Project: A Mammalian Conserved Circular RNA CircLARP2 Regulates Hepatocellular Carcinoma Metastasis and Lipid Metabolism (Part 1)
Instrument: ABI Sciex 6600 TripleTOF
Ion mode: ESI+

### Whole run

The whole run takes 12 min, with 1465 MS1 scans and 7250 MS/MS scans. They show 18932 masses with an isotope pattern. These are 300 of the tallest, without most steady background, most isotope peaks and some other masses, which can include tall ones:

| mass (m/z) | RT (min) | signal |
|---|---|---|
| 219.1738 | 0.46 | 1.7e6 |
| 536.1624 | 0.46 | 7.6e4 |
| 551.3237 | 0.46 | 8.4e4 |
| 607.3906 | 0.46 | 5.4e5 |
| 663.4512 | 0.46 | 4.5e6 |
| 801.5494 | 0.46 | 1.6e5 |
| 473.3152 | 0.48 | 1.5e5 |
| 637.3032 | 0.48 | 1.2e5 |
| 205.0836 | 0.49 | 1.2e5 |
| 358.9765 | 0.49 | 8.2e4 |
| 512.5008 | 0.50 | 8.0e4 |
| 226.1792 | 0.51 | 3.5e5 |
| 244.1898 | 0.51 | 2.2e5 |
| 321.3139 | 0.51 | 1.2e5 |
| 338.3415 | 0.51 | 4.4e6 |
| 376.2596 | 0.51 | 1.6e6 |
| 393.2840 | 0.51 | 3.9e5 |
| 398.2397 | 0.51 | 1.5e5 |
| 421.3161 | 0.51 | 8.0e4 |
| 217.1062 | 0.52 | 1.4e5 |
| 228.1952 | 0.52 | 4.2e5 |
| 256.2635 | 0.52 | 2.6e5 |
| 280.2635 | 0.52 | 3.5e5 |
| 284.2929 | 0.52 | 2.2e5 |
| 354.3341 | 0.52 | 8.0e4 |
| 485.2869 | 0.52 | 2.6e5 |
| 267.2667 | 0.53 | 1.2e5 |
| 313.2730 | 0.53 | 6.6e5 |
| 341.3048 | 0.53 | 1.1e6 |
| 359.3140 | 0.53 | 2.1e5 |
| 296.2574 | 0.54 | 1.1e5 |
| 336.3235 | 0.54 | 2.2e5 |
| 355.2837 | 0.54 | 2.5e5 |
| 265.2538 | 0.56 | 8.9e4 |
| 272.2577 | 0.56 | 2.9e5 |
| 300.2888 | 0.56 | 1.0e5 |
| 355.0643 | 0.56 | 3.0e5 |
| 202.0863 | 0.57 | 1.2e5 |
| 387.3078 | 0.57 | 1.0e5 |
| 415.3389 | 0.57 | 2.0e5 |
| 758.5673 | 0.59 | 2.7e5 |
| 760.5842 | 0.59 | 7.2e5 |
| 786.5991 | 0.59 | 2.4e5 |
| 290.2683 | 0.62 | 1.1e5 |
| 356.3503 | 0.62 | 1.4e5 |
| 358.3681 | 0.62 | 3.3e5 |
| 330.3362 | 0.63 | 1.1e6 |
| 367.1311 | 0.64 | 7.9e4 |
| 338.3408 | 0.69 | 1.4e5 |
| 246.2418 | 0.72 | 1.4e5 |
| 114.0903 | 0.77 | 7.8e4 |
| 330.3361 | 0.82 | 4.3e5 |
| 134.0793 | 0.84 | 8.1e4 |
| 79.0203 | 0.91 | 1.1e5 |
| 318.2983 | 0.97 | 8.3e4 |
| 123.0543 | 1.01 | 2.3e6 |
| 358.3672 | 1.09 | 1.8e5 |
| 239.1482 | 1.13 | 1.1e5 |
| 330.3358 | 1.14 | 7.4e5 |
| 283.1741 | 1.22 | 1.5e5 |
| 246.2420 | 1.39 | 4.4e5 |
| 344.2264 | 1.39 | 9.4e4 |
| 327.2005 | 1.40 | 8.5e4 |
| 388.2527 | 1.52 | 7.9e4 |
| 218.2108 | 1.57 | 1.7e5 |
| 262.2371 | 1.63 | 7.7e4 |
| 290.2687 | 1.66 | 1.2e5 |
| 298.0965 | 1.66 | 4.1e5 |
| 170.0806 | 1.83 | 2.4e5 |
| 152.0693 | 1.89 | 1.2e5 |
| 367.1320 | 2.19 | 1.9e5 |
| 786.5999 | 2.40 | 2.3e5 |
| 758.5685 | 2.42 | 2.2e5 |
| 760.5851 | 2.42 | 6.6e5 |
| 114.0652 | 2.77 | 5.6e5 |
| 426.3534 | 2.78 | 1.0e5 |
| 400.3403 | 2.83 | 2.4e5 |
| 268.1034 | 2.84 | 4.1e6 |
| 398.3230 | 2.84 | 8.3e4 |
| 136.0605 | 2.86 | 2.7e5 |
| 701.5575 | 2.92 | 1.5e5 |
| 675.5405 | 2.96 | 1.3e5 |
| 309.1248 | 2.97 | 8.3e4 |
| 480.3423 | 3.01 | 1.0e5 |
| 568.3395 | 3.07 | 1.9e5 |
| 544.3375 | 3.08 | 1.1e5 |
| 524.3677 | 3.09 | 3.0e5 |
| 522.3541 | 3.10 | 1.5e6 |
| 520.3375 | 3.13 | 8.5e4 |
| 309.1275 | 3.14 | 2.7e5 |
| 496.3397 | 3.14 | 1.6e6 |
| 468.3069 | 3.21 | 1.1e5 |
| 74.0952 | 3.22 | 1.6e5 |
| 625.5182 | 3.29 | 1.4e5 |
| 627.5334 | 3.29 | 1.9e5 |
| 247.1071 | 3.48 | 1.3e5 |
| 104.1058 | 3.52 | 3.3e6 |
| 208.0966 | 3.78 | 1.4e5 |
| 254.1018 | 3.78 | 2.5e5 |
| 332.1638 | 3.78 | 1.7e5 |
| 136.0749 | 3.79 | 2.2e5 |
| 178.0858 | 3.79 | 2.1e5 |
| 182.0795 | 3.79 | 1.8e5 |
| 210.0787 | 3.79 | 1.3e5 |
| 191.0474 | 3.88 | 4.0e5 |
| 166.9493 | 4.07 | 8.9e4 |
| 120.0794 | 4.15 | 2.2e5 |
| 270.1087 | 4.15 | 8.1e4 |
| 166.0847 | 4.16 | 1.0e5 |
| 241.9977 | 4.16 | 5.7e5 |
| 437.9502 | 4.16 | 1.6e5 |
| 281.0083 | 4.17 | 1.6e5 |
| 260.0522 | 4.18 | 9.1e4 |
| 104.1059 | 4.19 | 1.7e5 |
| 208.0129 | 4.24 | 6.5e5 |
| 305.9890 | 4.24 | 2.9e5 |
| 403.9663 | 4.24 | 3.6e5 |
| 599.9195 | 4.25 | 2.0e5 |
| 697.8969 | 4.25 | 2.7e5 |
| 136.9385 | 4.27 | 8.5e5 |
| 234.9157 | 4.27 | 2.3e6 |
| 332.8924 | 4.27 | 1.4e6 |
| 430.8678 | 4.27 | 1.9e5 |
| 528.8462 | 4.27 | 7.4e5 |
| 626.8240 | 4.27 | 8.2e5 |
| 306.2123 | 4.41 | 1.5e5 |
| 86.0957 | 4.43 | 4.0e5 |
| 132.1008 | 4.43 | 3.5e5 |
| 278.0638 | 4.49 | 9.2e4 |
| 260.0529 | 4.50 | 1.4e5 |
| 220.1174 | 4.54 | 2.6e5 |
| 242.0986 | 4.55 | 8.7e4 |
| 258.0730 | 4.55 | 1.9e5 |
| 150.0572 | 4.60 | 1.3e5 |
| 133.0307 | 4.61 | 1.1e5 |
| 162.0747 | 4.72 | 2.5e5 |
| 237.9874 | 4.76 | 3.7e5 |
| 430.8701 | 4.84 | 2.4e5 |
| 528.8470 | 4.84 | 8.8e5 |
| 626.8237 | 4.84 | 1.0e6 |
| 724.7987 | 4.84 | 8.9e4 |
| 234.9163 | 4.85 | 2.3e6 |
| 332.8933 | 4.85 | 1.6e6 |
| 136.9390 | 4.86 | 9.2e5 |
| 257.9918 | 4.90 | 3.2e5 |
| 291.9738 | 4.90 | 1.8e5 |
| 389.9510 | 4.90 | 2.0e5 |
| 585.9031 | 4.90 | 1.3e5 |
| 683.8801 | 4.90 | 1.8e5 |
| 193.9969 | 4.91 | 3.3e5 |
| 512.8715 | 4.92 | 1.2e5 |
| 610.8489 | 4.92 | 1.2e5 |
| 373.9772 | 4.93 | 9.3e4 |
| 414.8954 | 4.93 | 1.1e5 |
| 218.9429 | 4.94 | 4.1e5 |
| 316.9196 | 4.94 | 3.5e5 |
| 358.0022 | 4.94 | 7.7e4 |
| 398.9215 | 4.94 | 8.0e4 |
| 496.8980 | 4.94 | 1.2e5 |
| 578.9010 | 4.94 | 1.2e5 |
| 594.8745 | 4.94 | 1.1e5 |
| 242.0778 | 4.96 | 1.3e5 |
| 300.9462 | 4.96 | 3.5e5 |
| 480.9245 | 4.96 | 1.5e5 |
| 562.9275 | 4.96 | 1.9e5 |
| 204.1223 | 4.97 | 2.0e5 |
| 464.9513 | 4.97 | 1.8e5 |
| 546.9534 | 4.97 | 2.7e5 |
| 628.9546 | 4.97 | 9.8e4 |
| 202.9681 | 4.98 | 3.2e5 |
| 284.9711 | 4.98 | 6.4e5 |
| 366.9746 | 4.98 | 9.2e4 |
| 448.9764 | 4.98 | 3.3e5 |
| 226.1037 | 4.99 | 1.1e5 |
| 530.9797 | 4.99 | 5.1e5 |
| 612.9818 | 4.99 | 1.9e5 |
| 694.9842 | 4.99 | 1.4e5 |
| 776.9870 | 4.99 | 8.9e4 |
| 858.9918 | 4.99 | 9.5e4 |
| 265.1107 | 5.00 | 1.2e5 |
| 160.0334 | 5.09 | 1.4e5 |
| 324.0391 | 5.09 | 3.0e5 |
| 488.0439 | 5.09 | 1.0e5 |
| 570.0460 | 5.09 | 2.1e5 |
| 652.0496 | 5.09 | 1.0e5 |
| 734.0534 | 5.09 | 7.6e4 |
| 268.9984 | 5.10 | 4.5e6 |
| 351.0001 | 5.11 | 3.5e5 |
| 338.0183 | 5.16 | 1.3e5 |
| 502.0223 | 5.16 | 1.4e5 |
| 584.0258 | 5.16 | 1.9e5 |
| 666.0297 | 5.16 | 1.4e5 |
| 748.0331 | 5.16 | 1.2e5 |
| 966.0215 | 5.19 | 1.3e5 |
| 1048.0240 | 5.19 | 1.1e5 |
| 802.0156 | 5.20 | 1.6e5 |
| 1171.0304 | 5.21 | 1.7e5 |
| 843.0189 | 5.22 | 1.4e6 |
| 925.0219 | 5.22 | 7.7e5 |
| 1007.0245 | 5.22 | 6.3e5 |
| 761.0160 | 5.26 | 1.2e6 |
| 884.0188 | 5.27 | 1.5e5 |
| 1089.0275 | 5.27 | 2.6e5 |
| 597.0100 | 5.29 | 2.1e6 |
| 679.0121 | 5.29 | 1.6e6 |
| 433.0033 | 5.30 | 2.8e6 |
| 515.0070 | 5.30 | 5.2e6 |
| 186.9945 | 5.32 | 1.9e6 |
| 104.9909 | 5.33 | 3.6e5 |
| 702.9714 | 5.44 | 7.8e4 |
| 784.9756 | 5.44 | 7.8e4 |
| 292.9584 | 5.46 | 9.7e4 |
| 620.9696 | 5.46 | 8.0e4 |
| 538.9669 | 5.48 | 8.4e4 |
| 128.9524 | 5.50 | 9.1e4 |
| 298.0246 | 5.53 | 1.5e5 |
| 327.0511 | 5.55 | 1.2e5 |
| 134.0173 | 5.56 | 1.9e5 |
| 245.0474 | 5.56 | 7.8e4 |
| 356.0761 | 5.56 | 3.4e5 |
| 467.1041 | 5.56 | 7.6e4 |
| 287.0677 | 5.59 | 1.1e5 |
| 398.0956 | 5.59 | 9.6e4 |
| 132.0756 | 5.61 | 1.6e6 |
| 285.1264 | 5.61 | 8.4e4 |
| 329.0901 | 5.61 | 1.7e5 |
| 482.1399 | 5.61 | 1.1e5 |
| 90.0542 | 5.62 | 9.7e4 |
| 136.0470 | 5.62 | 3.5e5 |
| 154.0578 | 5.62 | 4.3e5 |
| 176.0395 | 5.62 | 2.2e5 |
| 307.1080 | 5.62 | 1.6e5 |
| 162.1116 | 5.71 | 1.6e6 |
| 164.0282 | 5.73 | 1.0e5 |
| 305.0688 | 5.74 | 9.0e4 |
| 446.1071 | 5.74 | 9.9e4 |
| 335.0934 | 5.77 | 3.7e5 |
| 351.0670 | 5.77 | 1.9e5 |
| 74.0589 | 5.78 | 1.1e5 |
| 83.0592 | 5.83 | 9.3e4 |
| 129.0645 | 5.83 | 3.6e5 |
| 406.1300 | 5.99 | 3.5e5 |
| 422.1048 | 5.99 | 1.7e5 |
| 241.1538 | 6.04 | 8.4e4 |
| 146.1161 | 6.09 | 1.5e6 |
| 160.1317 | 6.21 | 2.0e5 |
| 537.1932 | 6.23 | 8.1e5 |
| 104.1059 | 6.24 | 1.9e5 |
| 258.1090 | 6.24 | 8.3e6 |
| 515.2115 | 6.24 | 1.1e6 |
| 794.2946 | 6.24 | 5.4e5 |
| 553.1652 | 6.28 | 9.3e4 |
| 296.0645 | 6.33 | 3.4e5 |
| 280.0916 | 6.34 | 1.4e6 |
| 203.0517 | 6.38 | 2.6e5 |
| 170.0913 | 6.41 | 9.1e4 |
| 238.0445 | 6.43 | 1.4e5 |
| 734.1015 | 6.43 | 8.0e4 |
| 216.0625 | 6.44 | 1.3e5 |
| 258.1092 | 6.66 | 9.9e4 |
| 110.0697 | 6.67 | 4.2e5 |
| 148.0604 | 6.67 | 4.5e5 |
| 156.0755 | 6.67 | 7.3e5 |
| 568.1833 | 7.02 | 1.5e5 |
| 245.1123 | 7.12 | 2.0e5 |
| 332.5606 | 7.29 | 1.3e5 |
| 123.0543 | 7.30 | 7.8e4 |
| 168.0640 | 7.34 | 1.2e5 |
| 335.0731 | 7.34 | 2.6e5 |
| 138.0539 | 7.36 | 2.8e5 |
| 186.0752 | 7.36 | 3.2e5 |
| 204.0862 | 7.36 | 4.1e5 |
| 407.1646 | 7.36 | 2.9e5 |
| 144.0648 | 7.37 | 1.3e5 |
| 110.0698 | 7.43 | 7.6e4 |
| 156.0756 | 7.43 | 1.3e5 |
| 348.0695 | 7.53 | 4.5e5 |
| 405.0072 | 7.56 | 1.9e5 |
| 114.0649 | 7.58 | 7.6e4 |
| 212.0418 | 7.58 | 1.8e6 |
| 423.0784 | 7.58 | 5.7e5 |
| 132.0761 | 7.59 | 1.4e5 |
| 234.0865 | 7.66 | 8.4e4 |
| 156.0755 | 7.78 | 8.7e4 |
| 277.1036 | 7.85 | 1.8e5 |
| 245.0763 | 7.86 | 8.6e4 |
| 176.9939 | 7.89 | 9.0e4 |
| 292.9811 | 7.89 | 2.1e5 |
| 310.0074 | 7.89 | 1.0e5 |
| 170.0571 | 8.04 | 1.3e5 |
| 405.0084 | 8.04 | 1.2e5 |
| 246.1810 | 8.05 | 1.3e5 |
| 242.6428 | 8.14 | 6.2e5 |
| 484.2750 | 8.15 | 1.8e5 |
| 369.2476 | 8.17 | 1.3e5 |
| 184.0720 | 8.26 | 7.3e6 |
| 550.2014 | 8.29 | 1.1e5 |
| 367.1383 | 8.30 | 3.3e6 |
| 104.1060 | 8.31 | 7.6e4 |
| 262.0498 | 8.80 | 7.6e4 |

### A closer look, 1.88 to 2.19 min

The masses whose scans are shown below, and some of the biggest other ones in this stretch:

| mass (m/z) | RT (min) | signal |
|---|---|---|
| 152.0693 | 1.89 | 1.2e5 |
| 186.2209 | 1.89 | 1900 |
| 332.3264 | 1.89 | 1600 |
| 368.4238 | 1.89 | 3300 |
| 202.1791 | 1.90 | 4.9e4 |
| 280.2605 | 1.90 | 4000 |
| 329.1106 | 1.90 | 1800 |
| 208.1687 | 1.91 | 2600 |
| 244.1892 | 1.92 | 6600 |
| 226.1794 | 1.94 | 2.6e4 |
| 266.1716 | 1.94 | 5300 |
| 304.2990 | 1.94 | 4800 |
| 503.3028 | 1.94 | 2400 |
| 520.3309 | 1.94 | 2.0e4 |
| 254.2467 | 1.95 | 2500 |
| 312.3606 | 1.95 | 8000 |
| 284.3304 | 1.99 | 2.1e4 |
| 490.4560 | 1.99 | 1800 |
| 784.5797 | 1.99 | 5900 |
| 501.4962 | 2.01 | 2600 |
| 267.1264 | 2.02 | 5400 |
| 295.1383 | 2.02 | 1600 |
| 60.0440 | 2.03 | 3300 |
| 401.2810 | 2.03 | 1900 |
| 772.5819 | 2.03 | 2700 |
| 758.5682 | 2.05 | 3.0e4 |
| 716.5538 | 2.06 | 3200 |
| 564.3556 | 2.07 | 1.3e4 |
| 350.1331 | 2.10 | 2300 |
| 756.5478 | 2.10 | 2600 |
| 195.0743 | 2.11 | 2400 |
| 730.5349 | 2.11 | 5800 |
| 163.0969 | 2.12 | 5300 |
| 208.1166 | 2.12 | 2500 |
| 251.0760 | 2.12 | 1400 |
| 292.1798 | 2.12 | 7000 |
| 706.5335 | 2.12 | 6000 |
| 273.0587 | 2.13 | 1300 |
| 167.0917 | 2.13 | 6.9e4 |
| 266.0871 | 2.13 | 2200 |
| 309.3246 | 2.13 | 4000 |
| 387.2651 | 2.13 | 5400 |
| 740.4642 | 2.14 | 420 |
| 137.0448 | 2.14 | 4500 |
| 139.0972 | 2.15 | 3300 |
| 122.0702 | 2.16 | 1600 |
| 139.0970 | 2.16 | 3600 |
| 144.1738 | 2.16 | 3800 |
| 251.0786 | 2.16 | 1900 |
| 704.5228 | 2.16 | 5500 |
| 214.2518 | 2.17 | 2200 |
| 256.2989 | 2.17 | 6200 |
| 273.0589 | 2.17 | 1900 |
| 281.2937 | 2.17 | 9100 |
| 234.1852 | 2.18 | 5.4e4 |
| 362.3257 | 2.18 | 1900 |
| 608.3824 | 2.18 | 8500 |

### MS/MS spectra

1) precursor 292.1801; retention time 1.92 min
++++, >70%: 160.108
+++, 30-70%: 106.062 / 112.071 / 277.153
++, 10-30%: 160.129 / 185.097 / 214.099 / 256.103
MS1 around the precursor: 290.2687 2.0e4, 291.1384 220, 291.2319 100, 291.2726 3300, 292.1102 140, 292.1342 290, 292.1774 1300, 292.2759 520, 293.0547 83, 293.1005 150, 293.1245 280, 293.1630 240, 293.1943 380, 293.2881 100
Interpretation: Best ion formula, uncertain: C19H22N3+. Much of the strong signal is not assigned to this ion.

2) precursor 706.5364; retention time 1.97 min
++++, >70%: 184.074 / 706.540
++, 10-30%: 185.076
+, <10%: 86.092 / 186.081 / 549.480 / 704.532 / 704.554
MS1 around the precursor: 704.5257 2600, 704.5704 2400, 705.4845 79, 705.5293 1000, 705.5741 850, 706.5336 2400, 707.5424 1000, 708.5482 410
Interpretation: [M+H]+ of PC 30:0, C38H76NO8P (rule-based lipid annotation).

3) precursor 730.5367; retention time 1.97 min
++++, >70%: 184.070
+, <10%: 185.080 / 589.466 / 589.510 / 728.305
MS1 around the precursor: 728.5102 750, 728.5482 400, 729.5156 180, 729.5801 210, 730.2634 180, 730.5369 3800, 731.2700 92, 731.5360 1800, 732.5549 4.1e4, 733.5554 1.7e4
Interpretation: Ion formula C40H77NO8P+; adduct and structure open. A better scan would help confirm this.

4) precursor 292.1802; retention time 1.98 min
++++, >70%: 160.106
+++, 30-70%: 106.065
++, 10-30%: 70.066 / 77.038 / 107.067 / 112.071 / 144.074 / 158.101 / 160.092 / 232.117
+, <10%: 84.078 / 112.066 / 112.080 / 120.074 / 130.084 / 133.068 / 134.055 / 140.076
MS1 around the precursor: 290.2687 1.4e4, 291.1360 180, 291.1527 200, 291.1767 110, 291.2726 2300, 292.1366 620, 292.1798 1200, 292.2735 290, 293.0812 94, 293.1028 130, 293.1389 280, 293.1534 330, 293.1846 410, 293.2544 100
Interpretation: Best ion formula, uncertain: C19H22N3+. A better scan would help confirm this. Much of the strong signal is not assigned to this ion.

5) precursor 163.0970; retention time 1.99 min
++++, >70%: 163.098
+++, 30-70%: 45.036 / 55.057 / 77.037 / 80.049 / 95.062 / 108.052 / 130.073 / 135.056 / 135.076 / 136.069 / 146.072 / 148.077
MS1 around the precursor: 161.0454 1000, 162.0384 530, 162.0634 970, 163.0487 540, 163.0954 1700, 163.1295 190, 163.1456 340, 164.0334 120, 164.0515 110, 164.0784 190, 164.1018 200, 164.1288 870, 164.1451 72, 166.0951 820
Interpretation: Best ion formula, uncertain: C8H11N4+. A better scan would help confirm this. Much of the strong signal is not assigned to this ion.

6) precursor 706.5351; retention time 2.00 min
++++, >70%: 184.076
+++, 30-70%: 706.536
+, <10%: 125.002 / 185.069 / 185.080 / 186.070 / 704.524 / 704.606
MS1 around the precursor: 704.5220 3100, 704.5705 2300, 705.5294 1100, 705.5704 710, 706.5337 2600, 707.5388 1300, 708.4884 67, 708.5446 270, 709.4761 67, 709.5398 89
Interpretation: C38H77NO8P+; most likely C38H76NO8P as [M+H]+. No structure assigned.
Peaks:
184.076 C12H10NO+
706.536 C38H77NO8P+ (precursor)

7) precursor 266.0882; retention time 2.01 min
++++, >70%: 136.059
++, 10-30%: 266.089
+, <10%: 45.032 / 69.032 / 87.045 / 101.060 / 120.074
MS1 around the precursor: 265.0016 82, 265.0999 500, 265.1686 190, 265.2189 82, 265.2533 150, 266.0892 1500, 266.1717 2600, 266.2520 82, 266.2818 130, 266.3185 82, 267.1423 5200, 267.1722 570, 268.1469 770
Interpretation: Low-mass fragments fit 87.045 C4H7O2+, 45.032 C2H5O+. Formula: undetermined. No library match. The spectrum may be mixed.

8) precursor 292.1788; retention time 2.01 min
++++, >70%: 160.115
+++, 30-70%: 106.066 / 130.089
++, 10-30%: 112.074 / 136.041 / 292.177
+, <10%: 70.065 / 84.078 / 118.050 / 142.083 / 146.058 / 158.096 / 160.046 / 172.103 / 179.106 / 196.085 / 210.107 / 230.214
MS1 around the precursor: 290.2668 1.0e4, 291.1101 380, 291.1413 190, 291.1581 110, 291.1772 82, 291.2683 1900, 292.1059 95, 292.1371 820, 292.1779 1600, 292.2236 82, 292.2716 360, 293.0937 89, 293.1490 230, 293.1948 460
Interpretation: Best ion formula, uncertain: C19H22N3+. A better scan would help confirm this. Much of the strong signal is not assigned to this ion. The spectrum may be mixed.

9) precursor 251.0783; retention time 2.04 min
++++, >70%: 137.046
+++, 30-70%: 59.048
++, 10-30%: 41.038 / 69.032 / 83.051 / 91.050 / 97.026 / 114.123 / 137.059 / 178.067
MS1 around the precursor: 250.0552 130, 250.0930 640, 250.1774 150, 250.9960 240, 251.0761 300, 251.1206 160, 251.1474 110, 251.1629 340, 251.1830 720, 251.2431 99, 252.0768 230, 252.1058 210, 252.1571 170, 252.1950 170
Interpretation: C10H11N4O4+; most likely C10H10N4O4 as [M+H]+. No structure assigned. A better scan would help confirm this. The spectrum may be mixed.
Possible structures for C10H10N4O4 [M+H]+ (probability):
O=c1[nH]cnc2c1ncn2C1OC(CO)=CC1O: 0.07
O=c1[nH]cnc2c1ncn2C1C=C(O)C(CO)O1 (in silico): 0.03
something else: 0.90
Peaks:
41.038 C3H5+
59.048 C3H7O+
91.050 C2H7N2O2+
137.046 C5H5N4O+
137.059 C8H9O2+

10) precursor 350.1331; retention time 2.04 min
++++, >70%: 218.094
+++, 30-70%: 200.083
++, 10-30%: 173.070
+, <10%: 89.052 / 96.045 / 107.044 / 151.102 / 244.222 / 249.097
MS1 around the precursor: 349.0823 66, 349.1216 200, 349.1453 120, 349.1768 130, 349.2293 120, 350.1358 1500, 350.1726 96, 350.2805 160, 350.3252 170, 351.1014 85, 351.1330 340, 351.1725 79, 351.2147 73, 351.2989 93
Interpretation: Low-mass fragments fit 96.045 C5H6NO+. Ranked ion formulas (unconfirmed): C16H20N3O6+, score 0.44. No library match.

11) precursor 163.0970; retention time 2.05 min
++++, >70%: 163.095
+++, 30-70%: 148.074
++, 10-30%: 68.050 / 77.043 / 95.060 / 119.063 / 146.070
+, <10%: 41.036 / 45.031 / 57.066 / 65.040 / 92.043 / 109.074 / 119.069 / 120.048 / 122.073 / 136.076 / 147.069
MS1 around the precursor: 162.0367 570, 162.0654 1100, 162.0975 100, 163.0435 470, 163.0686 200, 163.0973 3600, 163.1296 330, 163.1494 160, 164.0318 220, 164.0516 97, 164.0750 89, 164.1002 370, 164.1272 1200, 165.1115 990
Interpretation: Mass differences fit NH3 to 146.070. Ranked ion formulas (unconfirmed): C8H11N4+, score 0.83. If C8H11N4+: peaks explained: 146.070 C8H8N3+, 95.060 C5H7N2+, 68.050 C4H6N+. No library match.

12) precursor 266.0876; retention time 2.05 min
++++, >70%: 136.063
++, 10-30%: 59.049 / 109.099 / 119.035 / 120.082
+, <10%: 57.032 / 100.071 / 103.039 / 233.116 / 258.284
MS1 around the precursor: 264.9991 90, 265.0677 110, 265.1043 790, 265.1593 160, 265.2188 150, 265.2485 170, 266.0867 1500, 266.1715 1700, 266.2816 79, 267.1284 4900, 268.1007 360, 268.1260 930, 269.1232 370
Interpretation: Low-mass fragments fit 120.082 C8H10N+, 103.039 C4H7O3+, 59.049 C3H7O+, 57.032 C3H5O+. Possible markers: 120.082 (phenylalanine immonium). Formula: undetermined. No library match. The spectrum may be mixed.

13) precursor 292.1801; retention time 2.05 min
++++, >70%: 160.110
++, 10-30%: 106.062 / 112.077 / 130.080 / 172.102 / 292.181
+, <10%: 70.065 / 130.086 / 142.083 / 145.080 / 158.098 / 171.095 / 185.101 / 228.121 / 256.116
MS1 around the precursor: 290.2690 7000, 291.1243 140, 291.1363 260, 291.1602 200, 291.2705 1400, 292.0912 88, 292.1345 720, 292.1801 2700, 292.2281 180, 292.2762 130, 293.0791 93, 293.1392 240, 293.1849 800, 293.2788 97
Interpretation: Best ion formula, uncertain: C19H22N3+. A better scan would help confirm this. Much of the strong signal is not assigned to this ion.

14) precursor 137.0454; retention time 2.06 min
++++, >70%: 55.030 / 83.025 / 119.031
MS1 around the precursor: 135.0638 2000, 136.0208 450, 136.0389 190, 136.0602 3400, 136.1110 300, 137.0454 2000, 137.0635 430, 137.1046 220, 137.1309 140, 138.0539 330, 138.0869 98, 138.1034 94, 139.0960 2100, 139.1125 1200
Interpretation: C5H5N4O+; most likely C5H4N4O as [M+H]+. No structure assigned.
Possible structures for C5H4N4O [M+H]+ (probability):
Allopurinol, Oc1ncnc2n[nH]cc12: 0.41
9-hydroxypurine, On1cnc2cncnc21: 0.13
3H-pyrazolo[4,3-d]pyrimidin-7-ol, Oc1ncnc2c1N=NC2: 0.11
Hypoxanthine, Oc1ncnc2nc[nH]c12: 0.04
something else: 0.31
Peaks:
55.030 C2H3N2+
83.025 C3H3N2O+

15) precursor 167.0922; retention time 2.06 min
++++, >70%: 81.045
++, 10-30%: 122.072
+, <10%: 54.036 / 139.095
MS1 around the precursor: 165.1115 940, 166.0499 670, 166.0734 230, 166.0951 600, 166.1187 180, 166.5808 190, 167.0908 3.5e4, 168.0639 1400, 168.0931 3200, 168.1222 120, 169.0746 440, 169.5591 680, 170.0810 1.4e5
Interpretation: Tentatively 4-amino-5-formamidomethyl-2-methylpyrimidine, Cc1ncc(CNC=O)c(N)n1 (C7H10N4O, [M+H]+).
Possible structures for C7H10N4O [M+H]+ (probability):
4-amino-5-formamidomethyl-2-methylpyrimidine, Cc1ncc(CNC=O)c(N)n1: 0.66
something else: 0.34
Peaks:
81.045 C4H5N2+
122.072 C6H8N3+

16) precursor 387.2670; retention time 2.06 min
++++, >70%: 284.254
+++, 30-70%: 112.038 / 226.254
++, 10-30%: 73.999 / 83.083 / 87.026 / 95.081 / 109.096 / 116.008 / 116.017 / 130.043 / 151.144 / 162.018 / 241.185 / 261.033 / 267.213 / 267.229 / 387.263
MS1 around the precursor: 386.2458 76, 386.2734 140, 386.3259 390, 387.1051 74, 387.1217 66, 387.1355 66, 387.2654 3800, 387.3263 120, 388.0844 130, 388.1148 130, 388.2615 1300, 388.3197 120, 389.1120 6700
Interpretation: Ranked ion formulas (unconfirmed): C20H39N2O3S+, score 0.24. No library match.

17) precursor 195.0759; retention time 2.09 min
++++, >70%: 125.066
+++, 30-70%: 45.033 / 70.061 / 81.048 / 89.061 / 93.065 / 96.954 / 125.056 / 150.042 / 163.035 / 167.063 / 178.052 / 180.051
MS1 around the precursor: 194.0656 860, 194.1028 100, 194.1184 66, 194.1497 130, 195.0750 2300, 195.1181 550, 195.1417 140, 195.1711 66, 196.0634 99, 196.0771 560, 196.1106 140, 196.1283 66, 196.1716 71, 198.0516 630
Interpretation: Best ion formula, uncertain: C9H11N2O3+. This spectrum alone may not be enough to confirm it. Much of the strong signal is not assigned to this ion.

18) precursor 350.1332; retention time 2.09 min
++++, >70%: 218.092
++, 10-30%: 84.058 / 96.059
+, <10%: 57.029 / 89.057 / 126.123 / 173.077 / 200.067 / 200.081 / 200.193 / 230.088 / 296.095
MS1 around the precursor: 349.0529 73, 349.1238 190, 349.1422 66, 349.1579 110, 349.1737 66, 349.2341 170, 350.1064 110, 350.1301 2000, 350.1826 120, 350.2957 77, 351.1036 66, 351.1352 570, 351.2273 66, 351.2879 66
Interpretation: Mass differences fit C5H8O4 to 218.092. Ranked ion formulas (unconfirmed): C16H20N3O6+, score 0.34. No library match.

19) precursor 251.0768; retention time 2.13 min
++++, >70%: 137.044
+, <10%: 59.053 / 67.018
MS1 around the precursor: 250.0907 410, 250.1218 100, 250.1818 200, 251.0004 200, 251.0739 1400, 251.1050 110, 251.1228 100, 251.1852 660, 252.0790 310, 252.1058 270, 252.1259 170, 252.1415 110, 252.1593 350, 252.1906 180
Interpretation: C10H11N4O4+; most likely C10H10N4O4 as [M+H]+. No structure assigned.
Possible structures for C10H10N4O4 [M+H]+ (probability):
O=c1[nH]cnc2c1ncn2C1OC(CO)=CC1O: 0.07
O=c1[nH]cnc2c1ncn2C1C=C(O)C(CO)O1 (in silico): 0.04
something else: 0.89
Peaks:
137.044 C5H5N4O+

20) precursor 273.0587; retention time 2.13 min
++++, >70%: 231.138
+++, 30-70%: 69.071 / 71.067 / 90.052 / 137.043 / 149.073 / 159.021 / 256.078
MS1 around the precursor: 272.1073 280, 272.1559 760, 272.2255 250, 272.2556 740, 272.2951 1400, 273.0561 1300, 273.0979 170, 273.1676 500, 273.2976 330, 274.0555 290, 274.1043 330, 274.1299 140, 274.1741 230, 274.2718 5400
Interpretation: Ion formula C10H10N4NaO4+; adduct and structure open. Another ion of the same compound would help confirm this. The spectrum may be mixed.

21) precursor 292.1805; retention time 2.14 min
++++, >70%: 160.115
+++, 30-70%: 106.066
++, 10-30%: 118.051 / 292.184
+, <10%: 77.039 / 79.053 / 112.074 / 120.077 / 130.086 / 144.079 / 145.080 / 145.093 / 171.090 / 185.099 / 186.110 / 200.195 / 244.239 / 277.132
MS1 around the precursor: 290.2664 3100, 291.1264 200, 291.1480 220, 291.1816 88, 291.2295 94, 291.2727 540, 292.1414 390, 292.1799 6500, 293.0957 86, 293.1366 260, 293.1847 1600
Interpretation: Best ion formula, uncertain: C19H22N3+. A better scan would help confirm this. Much of the strong signal is not assigned to this ion.

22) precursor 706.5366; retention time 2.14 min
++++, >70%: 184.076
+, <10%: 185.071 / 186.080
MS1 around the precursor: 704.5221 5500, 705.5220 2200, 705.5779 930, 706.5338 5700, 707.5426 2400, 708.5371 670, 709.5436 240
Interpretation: C38H77NO8P+; most likely C38H76NO8P as [M+H]+. No structure assigned.
Peaks:
184.076 C12H10NO+

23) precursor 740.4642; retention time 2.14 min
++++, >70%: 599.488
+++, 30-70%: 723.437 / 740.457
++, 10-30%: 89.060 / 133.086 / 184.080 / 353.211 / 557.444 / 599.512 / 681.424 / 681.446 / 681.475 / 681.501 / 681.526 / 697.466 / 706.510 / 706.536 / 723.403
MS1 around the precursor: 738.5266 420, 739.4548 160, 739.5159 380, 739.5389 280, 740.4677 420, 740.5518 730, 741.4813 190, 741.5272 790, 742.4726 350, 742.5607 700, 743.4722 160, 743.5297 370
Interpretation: Mass differences fit NH3 to 723.437. Low-mass fragments fit 89.060 C4H9O2+. Formula: undetermined. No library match. The spectrum may be mixed.

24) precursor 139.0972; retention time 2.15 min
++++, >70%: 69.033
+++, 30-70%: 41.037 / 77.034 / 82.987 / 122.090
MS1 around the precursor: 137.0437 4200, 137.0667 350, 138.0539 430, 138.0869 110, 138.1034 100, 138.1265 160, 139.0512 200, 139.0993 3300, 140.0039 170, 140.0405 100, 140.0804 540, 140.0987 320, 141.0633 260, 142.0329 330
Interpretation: Best ion formula, uncertain: C6H11N4+.
Possible structures for C6H10N4 [M+H]+ (probability):
Pentetrazol, C1CCc2nnnn2CC1: 0.27
something else: 0.73
Peaks:
41.037 C3H5+

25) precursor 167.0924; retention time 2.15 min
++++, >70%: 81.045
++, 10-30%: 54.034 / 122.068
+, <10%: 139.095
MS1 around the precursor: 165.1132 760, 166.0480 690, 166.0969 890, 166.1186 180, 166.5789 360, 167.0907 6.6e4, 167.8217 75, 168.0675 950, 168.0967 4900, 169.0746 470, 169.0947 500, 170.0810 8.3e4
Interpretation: Tentatively 4-amino-5-formamidomethyl-2-methylpyrimidine, Cc1ncc(CNC=O)c(N)n1 (C7H10N4O, [M+H]+).
Possible structures for C7H10N4O [M+H]+ (probability):
4-amino-5-formamidomethyl-2-methylpyrimidine, Cc1ncc(CNC=O)c(N)n1: 0.66
something else: 0.34
Peaks:
54.034 C3H4N+
81.045 C4H5N2+

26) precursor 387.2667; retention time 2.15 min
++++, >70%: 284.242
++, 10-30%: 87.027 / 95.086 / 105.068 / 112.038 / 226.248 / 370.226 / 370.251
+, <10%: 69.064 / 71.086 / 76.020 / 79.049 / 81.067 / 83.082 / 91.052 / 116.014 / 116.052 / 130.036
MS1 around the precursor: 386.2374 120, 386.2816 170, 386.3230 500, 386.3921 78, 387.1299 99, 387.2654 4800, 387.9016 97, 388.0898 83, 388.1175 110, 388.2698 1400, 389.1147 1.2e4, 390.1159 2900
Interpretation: Low-mass fragments fit 95.086 C7H11+, 71.086 C5H11+. Ranked ion formulas (unconfirmed): C20H39N2O3S+, score 0.27. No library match.

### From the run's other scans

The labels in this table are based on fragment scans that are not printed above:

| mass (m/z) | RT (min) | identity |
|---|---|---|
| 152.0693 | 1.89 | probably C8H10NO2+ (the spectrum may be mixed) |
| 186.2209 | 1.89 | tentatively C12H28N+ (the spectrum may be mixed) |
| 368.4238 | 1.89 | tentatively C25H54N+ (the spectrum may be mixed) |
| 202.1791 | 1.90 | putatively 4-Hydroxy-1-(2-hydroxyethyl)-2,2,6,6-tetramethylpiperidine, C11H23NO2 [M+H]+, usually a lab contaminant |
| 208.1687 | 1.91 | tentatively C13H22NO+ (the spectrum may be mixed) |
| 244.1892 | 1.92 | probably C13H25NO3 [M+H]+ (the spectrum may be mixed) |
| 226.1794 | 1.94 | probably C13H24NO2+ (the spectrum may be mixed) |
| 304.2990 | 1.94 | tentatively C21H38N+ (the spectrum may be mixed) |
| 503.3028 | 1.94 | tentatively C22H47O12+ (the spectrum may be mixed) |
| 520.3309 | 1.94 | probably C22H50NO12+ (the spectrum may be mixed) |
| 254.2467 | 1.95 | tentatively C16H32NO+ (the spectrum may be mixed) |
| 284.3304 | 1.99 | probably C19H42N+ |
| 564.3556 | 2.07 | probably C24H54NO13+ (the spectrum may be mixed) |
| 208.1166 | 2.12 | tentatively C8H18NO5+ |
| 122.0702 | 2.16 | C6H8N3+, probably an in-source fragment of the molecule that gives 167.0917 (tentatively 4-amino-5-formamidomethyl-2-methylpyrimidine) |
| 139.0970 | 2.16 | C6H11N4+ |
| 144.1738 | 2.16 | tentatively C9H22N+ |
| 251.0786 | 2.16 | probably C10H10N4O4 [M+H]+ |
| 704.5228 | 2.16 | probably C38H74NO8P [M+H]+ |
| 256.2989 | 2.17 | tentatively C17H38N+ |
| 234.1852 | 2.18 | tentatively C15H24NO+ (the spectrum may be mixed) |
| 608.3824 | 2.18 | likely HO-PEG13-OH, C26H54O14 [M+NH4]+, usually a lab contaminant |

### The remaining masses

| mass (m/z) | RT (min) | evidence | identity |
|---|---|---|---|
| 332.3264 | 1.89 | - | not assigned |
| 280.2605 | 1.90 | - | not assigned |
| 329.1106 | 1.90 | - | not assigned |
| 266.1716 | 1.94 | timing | probably [M+Na]+ of the molecule that gives 244.1892 (C13H25NO3) |
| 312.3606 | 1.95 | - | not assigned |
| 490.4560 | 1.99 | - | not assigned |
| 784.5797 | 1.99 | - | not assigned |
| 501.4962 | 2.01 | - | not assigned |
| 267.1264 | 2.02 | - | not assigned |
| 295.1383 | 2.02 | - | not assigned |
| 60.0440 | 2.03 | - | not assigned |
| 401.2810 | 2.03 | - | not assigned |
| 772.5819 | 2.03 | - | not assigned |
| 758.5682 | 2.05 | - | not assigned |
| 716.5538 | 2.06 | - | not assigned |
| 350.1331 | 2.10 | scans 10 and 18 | not assigned |
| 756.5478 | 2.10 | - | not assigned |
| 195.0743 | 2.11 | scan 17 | tentatively C9H11N2O3+ (the spectrum may be mixed) |
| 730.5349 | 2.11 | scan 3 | probably C40H77NO8P+ |
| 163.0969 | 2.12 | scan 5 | tentatively C8H11N4+ (the spectrum may be mixed) |
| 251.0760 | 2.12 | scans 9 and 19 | probably C10H10N4O4 [M+H]+ (the spectrum may be mixed) |
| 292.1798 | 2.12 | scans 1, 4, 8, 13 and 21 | tentatively C19H22N3+ (the spectrum may be mixed) |
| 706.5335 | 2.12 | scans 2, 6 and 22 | PC 30:0, C38H76NO8P [M+H]+ |
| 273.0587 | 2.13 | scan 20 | probably C10H10N4NaO4+ (the spectrum may be mixed) |
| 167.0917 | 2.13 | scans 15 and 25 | tentatively 4-amino-5-formamidomethyl-2-methylpyrimidine, C7H10N4O [M+H]+ |
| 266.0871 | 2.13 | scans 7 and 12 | not assigned |
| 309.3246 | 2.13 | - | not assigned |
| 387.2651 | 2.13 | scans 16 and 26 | not assigned |
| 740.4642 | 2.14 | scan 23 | not assigned |
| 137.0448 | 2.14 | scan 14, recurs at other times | probably C5H4N4O [M+H]+ (perhaps background, or a peak's tail) |
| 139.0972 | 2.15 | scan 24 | tentatively C6H11N4+ |
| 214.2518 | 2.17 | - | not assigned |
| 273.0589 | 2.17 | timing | probably [M+Na]+ of the molecule that gives 251.0786 (C10H10N4O4) |
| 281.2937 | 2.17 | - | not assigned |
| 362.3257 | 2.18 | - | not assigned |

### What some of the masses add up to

- At 1.92 min, 2 masses probably come from one molecule, C13H25NO3: 244.1892 [M+H]+ and 266.1716 [M+Na]+.
- At 2.13 min, 2 masses probably come from one molecule, tentatively 4-amino-5-formamidomethyl-2-methylpyrimidine (C7H10N4O): 167.0917 [M+H]+ and 122.0702 fragment.
- At 2.16 min, 2 masses probably come from one molecule, C10H10N4O4: 251.0786 [M+H]+ and 273.0589 [M+Na]+.